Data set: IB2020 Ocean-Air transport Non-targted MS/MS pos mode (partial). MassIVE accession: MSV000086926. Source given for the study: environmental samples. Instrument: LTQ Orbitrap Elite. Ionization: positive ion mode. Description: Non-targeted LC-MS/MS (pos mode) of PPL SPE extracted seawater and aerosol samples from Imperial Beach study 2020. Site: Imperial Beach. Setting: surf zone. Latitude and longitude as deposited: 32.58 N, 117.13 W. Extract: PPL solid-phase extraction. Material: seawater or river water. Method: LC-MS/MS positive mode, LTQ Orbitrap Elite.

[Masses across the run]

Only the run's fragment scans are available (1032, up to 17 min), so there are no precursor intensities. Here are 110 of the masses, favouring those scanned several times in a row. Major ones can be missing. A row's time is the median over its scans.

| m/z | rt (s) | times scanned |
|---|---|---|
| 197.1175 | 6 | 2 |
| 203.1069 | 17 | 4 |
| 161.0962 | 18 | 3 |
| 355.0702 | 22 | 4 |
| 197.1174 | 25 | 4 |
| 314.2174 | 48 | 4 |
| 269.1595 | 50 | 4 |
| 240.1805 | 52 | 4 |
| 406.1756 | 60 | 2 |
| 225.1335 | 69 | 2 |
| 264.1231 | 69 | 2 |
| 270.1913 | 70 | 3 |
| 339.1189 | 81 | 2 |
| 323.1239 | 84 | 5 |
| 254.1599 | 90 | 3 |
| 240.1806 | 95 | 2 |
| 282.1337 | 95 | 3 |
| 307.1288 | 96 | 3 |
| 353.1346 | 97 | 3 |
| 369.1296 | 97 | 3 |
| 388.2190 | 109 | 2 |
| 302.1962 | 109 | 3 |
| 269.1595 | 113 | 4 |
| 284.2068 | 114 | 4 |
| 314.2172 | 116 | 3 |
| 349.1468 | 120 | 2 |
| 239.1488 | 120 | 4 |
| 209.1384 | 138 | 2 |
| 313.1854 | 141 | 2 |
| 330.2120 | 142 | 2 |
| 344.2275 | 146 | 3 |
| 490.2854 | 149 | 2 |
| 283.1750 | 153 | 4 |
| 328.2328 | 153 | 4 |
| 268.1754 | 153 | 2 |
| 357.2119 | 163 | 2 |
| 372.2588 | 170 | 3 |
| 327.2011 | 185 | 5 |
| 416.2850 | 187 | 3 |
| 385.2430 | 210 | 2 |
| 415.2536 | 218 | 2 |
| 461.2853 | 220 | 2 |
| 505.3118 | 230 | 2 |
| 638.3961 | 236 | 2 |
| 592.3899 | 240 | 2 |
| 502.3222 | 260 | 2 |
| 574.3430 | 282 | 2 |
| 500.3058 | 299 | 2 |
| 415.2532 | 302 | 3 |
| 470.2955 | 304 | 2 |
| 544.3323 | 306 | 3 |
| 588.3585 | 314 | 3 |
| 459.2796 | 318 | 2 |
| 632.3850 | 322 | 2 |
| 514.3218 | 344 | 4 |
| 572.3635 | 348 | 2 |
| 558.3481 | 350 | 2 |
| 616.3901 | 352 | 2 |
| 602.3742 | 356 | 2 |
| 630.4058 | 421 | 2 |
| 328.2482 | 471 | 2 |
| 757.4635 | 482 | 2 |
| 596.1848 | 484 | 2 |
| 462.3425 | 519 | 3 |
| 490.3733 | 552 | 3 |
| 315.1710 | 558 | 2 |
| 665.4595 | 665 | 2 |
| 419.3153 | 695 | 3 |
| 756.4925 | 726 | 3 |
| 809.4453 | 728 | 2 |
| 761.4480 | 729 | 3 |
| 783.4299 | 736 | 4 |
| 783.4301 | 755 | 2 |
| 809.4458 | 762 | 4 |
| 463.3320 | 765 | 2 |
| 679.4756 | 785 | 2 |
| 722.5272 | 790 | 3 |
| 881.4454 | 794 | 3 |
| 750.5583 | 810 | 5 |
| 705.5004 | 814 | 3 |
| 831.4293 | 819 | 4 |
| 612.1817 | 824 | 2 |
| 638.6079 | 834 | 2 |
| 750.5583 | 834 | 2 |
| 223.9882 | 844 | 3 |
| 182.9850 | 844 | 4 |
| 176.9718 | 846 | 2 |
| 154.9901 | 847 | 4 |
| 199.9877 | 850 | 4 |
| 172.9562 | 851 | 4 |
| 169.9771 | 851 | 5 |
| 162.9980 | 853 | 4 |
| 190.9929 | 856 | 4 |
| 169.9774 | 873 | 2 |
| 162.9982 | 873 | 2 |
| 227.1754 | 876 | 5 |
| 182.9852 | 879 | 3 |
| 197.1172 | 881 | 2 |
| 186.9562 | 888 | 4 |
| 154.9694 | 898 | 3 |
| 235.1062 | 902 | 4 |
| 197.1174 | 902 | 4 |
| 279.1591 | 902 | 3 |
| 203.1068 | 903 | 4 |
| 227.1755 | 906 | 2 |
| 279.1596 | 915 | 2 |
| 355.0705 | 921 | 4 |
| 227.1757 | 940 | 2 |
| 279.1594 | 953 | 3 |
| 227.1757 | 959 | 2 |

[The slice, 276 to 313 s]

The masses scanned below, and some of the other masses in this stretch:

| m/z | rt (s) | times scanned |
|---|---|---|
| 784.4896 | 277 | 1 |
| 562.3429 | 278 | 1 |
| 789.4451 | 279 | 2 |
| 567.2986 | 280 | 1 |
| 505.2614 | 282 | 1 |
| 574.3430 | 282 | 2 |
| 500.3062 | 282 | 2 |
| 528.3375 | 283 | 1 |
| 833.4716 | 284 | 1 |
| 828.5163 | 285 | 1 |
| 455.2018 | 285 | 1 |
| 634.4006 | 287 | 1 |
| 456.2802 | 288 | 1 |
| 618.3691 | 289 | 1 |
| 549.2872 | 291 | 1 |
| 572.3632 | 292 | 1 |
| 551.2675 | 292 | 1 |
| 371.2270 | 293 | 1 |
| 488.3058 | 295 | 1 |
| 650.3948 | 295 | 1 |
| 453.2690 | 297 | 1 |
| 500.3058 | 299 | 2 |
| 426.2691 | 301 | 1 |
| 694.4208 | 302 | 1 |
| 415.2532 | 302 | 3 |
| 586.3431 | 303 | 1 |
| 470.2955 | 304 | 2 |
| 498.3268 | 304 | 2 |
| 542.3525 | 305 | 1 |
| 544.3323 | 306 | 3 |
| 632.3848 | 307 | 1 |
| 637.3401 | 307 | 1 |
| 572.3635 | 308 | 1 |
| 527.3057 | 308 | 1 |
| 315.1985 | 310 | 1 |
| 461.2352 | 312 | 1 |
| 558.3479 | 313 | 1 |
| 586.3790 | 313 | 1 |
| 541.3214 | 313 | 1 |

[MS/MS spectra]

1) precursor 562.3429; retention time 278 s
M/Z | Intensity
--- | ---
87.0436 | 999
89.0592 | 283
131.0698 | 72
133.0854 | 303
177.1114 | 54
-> C24H52NO13+; most likely C24H48O13 as [M+NH4]+. No structure assigned. Confidence 0.99. Likely class: Organooxygen compounds.
Candidates for C24H48O13 [M+NH4]+, with the chance of each:
- CC(=O)OCCOCCOCCOCCOCCOCCOCCOCCOCCOCCOCCO (in silico), p=0.22
- other, p=0.78
Peak assignments:
- 177.1114 C8H17O4+
- 131.0698 C6H11O3+
- 89.0592 C4H9O2+
- 87.0436 C4H7O2+

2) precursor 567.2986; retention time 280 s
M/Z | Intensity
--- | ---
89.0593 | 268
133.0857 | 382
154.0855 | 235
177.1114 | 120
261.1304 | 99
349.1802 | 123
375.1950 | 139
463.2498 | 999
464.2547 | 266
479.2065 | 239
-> Appears at about the same time as scan 1, and together they fit one molecule, C24H48O13, as [M+NH4]+ there and [M+Na]+ here. The ion is then C24H48NaO13+.
Peak assignments:
- 463.2498 C20H40NaO10+
- 261.1304 C10H22NaO6+
- 177.1114 C8H17O4+
- 89.0593 C4H9O2+

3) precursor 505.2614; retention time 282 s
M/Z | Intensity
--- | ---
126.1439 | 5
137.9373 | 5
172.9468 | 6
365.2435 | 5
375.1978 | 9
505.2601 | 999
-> The ion is C22H42NaO11+. Another ion of the same compound would help confirm this.

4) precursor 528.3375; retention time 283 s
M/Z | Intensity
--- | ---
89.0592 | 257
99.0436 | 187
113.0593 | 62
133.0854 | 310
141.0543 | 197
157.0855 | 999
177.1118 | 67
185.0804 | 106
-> C24H50NO11+; most likely C24H46O11 as [M+NH4]+. No structure assigned. Confidence 0.97.
Peak assignments:
- 185.0804 C9H13O4+
- 177.1118 C8H17O4+
- 157.0855 C8H13O3+
- 141.0543 C7H9O3+
- 113.0593 C6H9O2+
- 99.0436 C5H7O2+
- 89.0592 C4H9O2+

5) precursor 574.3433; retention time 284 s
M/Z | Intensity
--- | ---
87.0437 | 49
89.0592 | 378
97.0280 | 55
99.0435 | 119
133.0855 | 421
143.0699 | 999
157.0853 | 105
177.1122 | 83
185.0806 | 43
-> C25H52NO13+; most likely C25H48O13 as [M+NH4]+. No structure assigned. Confidence 0.90.
Candidates for C25H48O13 [M+NH4]+, with the chance of each:
- C=CC(=O)OCCOCCOCCOCCOCCOCCOCCOCCOCCOCCOCCO, p=0.20
- CC(=O)CCC(=O)OCCOCCOCCOCCOCCOCCOCCOCCOCCOCCO (in silico), p=0.13
- other, p=0.67
Peak assignments:
- 185.0806 C9H13O4+
- 177.1122 C8H17O4+
- 157.0853 C8H13O3+
- 143.0699 C7H11O3+
- 99.0435 C5H7O2+
- 97.0280 C5H5O2+
- 89.0592 C4H9O2+
- 87.0437 C4H7O2+

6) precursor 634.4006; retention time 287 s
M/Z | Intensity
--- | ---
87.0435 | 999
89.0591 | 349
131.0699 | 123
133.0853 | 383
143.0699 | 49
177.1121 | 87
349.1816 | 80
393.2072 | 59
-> C28H60NO14+; most likely C28H56O14 as [M+NH4]+. No structure assigned. Confidence 0.96. Likely class: Carboxylic acids and derivatives.
Candidates for C28H56O14 [M+NH4]+, with the chance of each:
- CCOCCOCCOCCOCCOCCOCCOCCOCCOCCOCCOCCOCCOC(C)=O, p=0.34
- CC(C)(C)OC(=O)COCCOCCOCCOCCOCCOCCOCCOCCOCCOCCOCCO, p=0.32
- other, p=0.34
Peak assignments:
- 177.1121 C8H17O4+
- 143.0699 C7H11O3+
- 131.0699 C6H11O3+
- 89.0591 C4H9O2+
- 87.0435 C4H7O2+

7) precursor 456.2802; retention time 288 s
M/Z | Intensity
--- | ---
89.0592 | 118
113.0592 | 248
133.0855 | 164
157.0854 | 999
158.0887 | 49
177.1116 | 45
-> C20H42NO10+; most likely C20H38O10 as [M+NH4]+. No structure assigned. Confidence 0.98.
Peak assignments:
- 177.1116 C8H17O4+
- 157.0854 C8H13O3+
- 113.0592 C6H9O2+
- 89.0592 C4H9O2+

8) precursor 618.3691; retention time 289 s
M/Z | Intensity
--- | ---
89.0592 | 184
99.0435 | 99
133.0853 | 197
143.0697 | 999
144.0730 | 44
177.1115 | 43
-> C27H56NO14+; most likely C27H52O14 as [M+NH4]+. No structure assigned. Confidence 0.99.
Candidates for C27H52O14 [M+NH4]+, with the chance of each:
- C=CC(=O)OCCOCCOCCOCCOCCOCCOCCOCCOCCOCCOCCOCCO, p=0.22
- CC(=O)CCC(=O)OCCOCCOCCOCCOCCOCCOCCOCCOCCOCCOCCO (in silico), p=0.06
- other, p=0.72
Peak assignments:
- 177.1115 C8H17O4+
- 143.0697 C7H11O3+
- 99.0435 C5H7O2+
- 89.0592 C4H9O2+

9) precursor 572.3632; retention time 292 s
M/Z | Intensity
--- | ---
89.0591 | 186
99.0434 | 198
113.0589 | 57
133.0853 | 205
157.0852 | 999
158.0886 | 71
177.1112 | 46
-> C26H54NO12+; most likely C26H50O12 as [M+NH4]+. No structure assigned. Confidence 0.98.
Peak assignments:
- 177.1112 C8H17O4+
- 157.0852 C8H13O3+
- 113.0589 C6H9O2+
- 99.0434 C5H7O2+
- 89.0591 C4H9O2+

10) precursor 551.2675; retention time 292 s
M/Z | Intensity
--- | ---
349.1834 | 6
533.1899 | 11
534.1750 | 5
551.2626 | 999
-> The ion is C23H44NaO13+. Another ion of the same compound would help confirm this.

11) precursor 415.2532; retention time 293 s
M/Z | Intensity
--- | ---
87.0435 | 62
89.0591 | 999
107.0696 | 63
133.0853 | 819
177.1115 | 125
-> [M+H]+ of C18H38O10. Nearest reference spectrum Nonaethylene glycol, OCCOCCOCCOCCOCCOCCOCCOCCOCCO; the fit is partial, so an isomer is as likely. Class: Organooxygen compounds.
Peak assignments:
- 177.1115 C8H17O4+
- 107.0696 C4H11O3+
- 89.0591 C4H9O2+
- 87.0435 C4H7O2+

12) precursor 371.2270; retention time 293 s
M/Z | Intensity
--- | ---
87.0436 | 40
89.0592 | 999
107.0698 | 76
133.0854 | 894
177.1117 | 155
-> Octaethylene glycol, OCCOCCOCCOCCOCCOCCOCCOCCO or a close isomer (C16H34O9, [M+H]+). Confidence 0.93. Likely class: Organooxygen compounds.
Candidates for C16H34O9 [M+H]+, with the chance of each:
- Octaethylene glycol, OCCOCCOCCOCCOCCOCCOCCOCCO, p=0.46
- other, p=0.54
Peak assignments:
- 177.1117 C8H17O4+
- 107.0698 C4H11O3+
- 89.0592 C4H9O2+
- 87.0436 C4H7O2+

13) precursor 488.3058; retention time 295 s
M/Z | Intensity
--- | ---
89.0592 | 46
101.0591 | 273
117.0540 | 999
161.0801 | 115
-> C21H46NO11+; most likely C21H42O11 as [M+NH4]+. No structure assigned. Confidence 0.95. Likely class: Carboxylic acids and derivatives.
Candidates for C21H42O11 [M+NH4]+, with the chance of each:
- CCOC(=O)CCOCCOCCOCCOCCOCCOCCOCCOCCO, p=0.17
- other, p=0.83
Peak assignments:
- 161.0801 C7H13O4+
- 117.0540 C5H9O3+
- 101.0591 C5H9O2+
- 89.0592 C4H9O2+

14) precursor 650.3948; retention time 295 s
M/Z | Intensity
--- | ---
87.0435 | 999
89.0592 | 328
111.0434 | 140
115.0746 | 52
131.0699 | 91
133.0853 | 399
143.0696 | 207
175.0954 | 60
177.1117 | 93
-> C28H60NO15+; most likely C28H56O15 as [M+NH4]+. No structure assigned. Confidence 0.93.
Candidates for C28H56O15 [M+NH4]+, with the chance of each:
- COC(=O)CCOCCOCCOCCOCCOCCOCCOCCOCCOCCOCCOCCOCCO, p=0.39
- CC(=O)OCCOCCOCCOCCOCCOCCOCCOCCOCCOCCOCCOCCOCCO, p=0.06
- other, p=0.55
Peak assignments:
- 177.1117 C8H17O4+
- 175.0954 C8H15O4+
- 143.0696 C7H11O3+
- 131.0699 C6H11O3+
- 115.0746 C6H11O2+
- 111.0434 C6H7O2+
- 89.0592 C4H9O2+
- 87.0435 C4H7O2+

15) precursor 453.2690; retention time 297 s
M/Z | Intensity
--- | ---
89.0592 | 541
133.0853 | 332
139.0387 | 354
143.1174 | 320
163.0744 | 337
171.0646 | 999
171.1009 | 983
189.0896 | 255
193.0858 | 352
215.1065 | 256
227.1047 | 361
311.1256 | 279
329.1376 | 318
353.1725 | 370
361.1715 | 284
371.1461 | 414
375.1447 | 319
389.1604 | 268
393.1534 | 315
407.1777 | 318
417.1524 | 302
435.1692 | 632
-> Best ion formula, uncertain: C21H41O10+. Confidence 0.59.
Peak assignments:
- 215.1065 C14H15O2+
- 193.0858 C11H13O3+
- 189.0896 C12H13O2+
- 171.1009 C9H15O3+
- 171.0646 C8H11O4+
- 163.0744 C10H11O2+
- 139.0387 C7H7O3+
- 89.0592 C4H9O2+

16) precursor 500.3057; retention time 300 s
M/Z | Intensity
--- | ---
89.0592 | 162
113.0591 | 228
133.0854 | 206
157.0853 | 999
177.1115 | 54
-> C22H46NO11+; most likely C22H42O11 as [M+NH4]+. No structure assigned. Confidence 0.98.
Peak assignments:
- 177.1115 C8H17O4+
- 157.0853 C8H13O3+
- 113.0591 C6H9O2+
- 89.0592 C4H9O2+

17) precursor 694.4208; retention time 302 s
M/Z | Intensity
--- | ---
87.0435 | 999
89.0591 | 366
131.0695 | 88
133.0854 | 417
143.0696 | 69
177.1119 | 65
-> C30H64NO16+; most likely C30H60O16 as [M+NH4]+. No structure assigned. Confidence 0.97. Likely class: Organooxygen compounds.
Candidates for C30H60O16 [M+NH4]+, with the chance of each:
- CC(=O)OCCOCCOCCOCCOCCOCCOCCOCCOCCOCCOCCOCCOCCOCCO (in silico), p=0.18
- other, p=0.82
Peak assignments:
- 177.1119 C8H17O4+
- 143.0696 C7H11O3+
- 131.0695 C6H11O3+
- 89.0591 C4H9O2+
- 87.0435 C4H7O2+

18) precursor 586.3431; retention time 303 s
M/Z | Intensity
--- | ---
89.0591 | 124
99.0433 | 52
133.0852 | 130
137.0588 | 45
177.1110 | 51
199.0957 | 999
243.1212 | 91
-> Best ion formula, uncertain: C26H52NO13+. Confidence 0.51.
Peak assignments:
- 243.1212 C12H19O5+
- 199.0957 C10H15O4+
- 177.1110 C8H17O4+
- 137.0588 C8H9O2+
- 99.0433 C5H7O2+
- 89.0591 C4H9O2+

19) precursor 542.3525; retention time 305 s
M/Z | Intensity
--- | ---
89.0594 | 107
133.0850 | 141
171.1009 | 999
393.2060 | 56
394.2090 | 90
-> Low-mass fragments fit 171.1009 C9H15O3+, 89.0594 C4H9O2+. No confident formula. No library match.

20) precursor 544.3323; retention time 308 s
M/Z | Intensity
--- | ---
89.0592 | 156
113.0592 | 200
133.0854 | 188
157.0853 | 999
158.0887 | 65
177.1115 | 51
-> C24H50NO12+; most likely C24H46O12 as [M+NH4]+. No structure assigned. Confidence 0.99.
Candidates for C24H46O12 [M+NH4]+, with the chance of each:
- CC(=O)CCCC(=O)OCCOCCOCCOCCOCCOCCOCCOCCOCCO (in silico), p=0.17
- C=C(C)C(=O)OCCOCCOCCOCCOCCOCCOCCOCCOCCOCCO, p=0.08
- other, p=0.75
Peak assignments:
- 177.1115 C8H17O4+
- 157.0853 C8H13O3+
- 113.0592 C6H9O2+
- 89.0592 C4H9O2+

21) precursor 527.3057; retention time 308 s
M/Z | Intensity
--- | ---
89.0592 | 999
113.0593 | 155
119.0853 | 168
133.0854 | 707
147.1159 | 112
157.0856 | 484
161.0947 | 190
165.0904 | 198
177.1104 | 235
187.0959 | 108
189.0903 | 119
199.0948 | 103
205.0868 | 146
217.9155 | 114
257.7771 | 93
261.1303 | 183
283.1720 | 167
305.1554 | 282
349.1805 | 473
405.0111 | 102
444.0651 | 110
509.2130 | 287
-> Best ion formula, uncertain: C24H47O12+. Confidence 0.59.
Candidates for C24H46O12 [M+H]+, with the chance of each:
- C=C(C)C(=O)OCCOCCOCCOCCOCCOCCOCCOCCOCCOCCO, p=0.20
- C#COCCOCCOCCOCCOCCOCCOCCOCCOCCOCCOCCO, p=0.13
- other, p=0.67
Peak assignments:
- 189.0903 C12H13O2+
- 187.0959 C9H15O4+
- 165.0904 C10H13O2+
- 161.0947 C11H13O+
- 157.0856 C8H13O3+
- 147.1159 C11H15+
- 119.0853 C9H11+
- 113.0593 C6H9O2+
- 89.0592 C4H9O2+

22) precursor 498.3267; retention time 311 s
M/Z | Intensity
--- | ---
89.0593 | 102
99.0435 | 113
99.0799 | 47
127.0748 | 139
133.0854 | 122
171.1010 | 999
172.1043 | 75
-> Best ion formula, uncertain: C23H48NO10+. The call may need more than this one scan. Confidence 0.61.
Peak assignments:
- 171.1010 C9H15O3+
- 127.0748 C7H11O2+
- 99.0799 C6H11O+
- 99.0435 C5H7O2+
- 89.0593 C4H9O2+

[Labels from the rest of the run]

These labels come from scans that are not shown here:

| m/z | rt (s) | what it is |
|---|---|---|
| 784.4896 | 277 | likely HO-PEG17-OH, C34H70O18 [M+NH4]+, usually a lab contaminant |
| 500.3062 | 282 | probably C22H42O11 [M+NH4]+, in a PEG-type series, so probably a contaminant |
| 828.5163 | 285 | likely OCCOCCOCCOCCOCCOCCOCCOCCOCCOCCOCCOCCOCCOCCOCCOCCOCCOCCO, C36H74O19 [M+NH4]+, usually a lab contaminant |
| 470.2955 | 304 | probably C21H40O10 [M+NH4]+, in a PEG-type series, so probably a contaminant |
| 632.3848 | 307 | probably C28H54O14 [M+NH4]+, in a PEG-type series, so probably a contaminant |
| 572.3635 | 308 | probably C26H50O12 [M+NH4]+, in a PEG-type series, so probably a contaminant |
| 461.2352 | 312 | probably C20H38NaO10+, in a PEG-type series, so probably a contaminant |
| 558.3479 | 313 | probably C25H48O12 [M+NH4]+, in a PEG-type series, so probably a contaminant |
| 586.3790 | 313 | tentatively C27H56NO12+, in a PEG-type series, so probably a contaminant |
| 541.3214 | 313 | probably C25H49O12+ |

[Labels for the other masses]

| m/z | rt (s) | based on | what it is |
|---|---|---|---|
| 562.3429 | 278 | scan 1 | probably C24H48O13 [M+NH4]+ |
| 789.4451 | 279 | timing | probably [M+Na]+ of the molecule that gives 784.4896 (likely HO-PEG17-OH), usually a lab contaminant |
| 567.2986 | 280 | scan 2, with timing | probably [M+Na]+ of the molecule that gives 562.3429 (C24H48O13) |
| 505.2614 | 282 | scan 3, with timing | probably [M+Na]+ of the molecule that gives 500.3062 (C22H42O11), in a PEG-type series, so probably a contaminant |
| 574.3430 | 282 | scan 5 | probably C25H48O13 [M+NH4]+, in a PEG-type series, so probably a contaminant |
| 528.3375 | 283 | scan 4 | probably C24H46O11 [M+NH4]+, in a PEG-type series, so probably a contaminant |
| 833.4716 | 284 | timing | probably [M+Na]+ of the molecule that gives 828.5163 (C36H74O19), usually a lab contaminant |
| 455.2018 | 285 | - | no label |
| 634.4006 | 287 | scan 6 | probably C28H56O14 [M+NH4]+ |
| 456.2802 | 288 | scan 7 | probably C20H38O10 [M+NH4]+, in a PEG-type series, so probably a contaminant |
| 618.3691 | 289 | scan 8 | probably C27H52O14 [M+NH4]+, in a PEG-type series, so probably a contaminant |
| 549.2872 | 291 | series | probably a PEG-type polymer or detergent, one of a series with steps of C2H4O |
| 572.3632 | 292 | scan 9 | probably C26H50O12 [M+NH4]+, in a PEG-type series, so probably a contaminant |
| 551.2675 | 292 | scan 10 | probably C23H44NaO13+ |
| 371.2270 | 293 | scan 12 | Octaethylene glycol or an isomer, C16H34O9 [M+H]+, usually a lab contaminant |
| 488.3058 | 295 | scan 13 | probably C21H42O11 [M+NH4]+ |
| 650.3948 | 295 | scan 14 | probably C28H56O15 [M+NH4]+ |
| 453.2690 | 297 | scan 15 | tentatively C21H41O10+ |
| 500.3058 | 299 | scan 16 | probably C22H42O11 [M+NH4]+, in a PEG-type series, so probably a contaminant |
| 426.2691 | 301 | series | probably a PEG-type polymer or detergent, one of a series with steps of C2H4O |
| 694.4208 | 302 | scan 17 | probably C30H60O16 [M+NH4]+ |
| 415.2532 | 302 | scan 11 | tentatively Nonaethylene glycol or an isomer, C18H38O10 [M+H]+, usually a lab contaminant |
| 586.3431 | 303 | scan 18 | tentatively C26H52NO13+ |
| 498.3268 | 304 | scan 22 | tentatively C23H48NO10+, in a PEG-type series, so probably a contaminant |
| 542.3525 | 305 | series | probably a PEG-type polymer or detergent, one of a series with steps of C2H4O |
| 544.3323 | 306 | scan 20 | probably C24H46O12 [M+NH4]+, in a PEG-type series, so probably a contaminant |
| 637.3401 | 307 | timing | probably [M+Na]+ of the molecule that gives 632.3848 (C28H54O14), in a PEG-type series, so probably a contaminant |
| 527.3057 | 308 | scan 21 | tentatively C24H47O12+ |
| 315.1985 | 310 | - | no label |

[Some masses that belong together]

- At 277 s, 2 masses probably come from one molecule, likely HO-PEG17-OH (C34H70O18), usually a lab contaminant: 784.4896 [M+NH4]+ and 789.4451 [M+Na]+.
- At 278 s, 2 masses probably come from one molecule, C24H48O13: 562.3429 [M+NH4]+ and 567.2986 [M+Na]+.
- At 282 s, 2 masses probably come from one molecule, C22H42O11, in a PEG-type series, so probably a contaminant: 500.3062 [M+NH4]+ and 505.2614 [M+Na]+.
- At 285 s, 2 masses probably come from one molecule, likely OCCOCCOCCOCCOCCOCCOCCOCCOCCOCCOCCOCCOCCOCCOCCOCCOCCOCCO (C36H74O19), usually a lab contaminant: 828.5163 [M+NH4]+ and 833.4716 [M+Na]+.
- At 307 s, 2 masses probably come from one molecule, C28H54O14, in a PEG-type series, so probably a contaminant: 632.3848 [M+NH4]+ and 637.3401 [M+Na]+.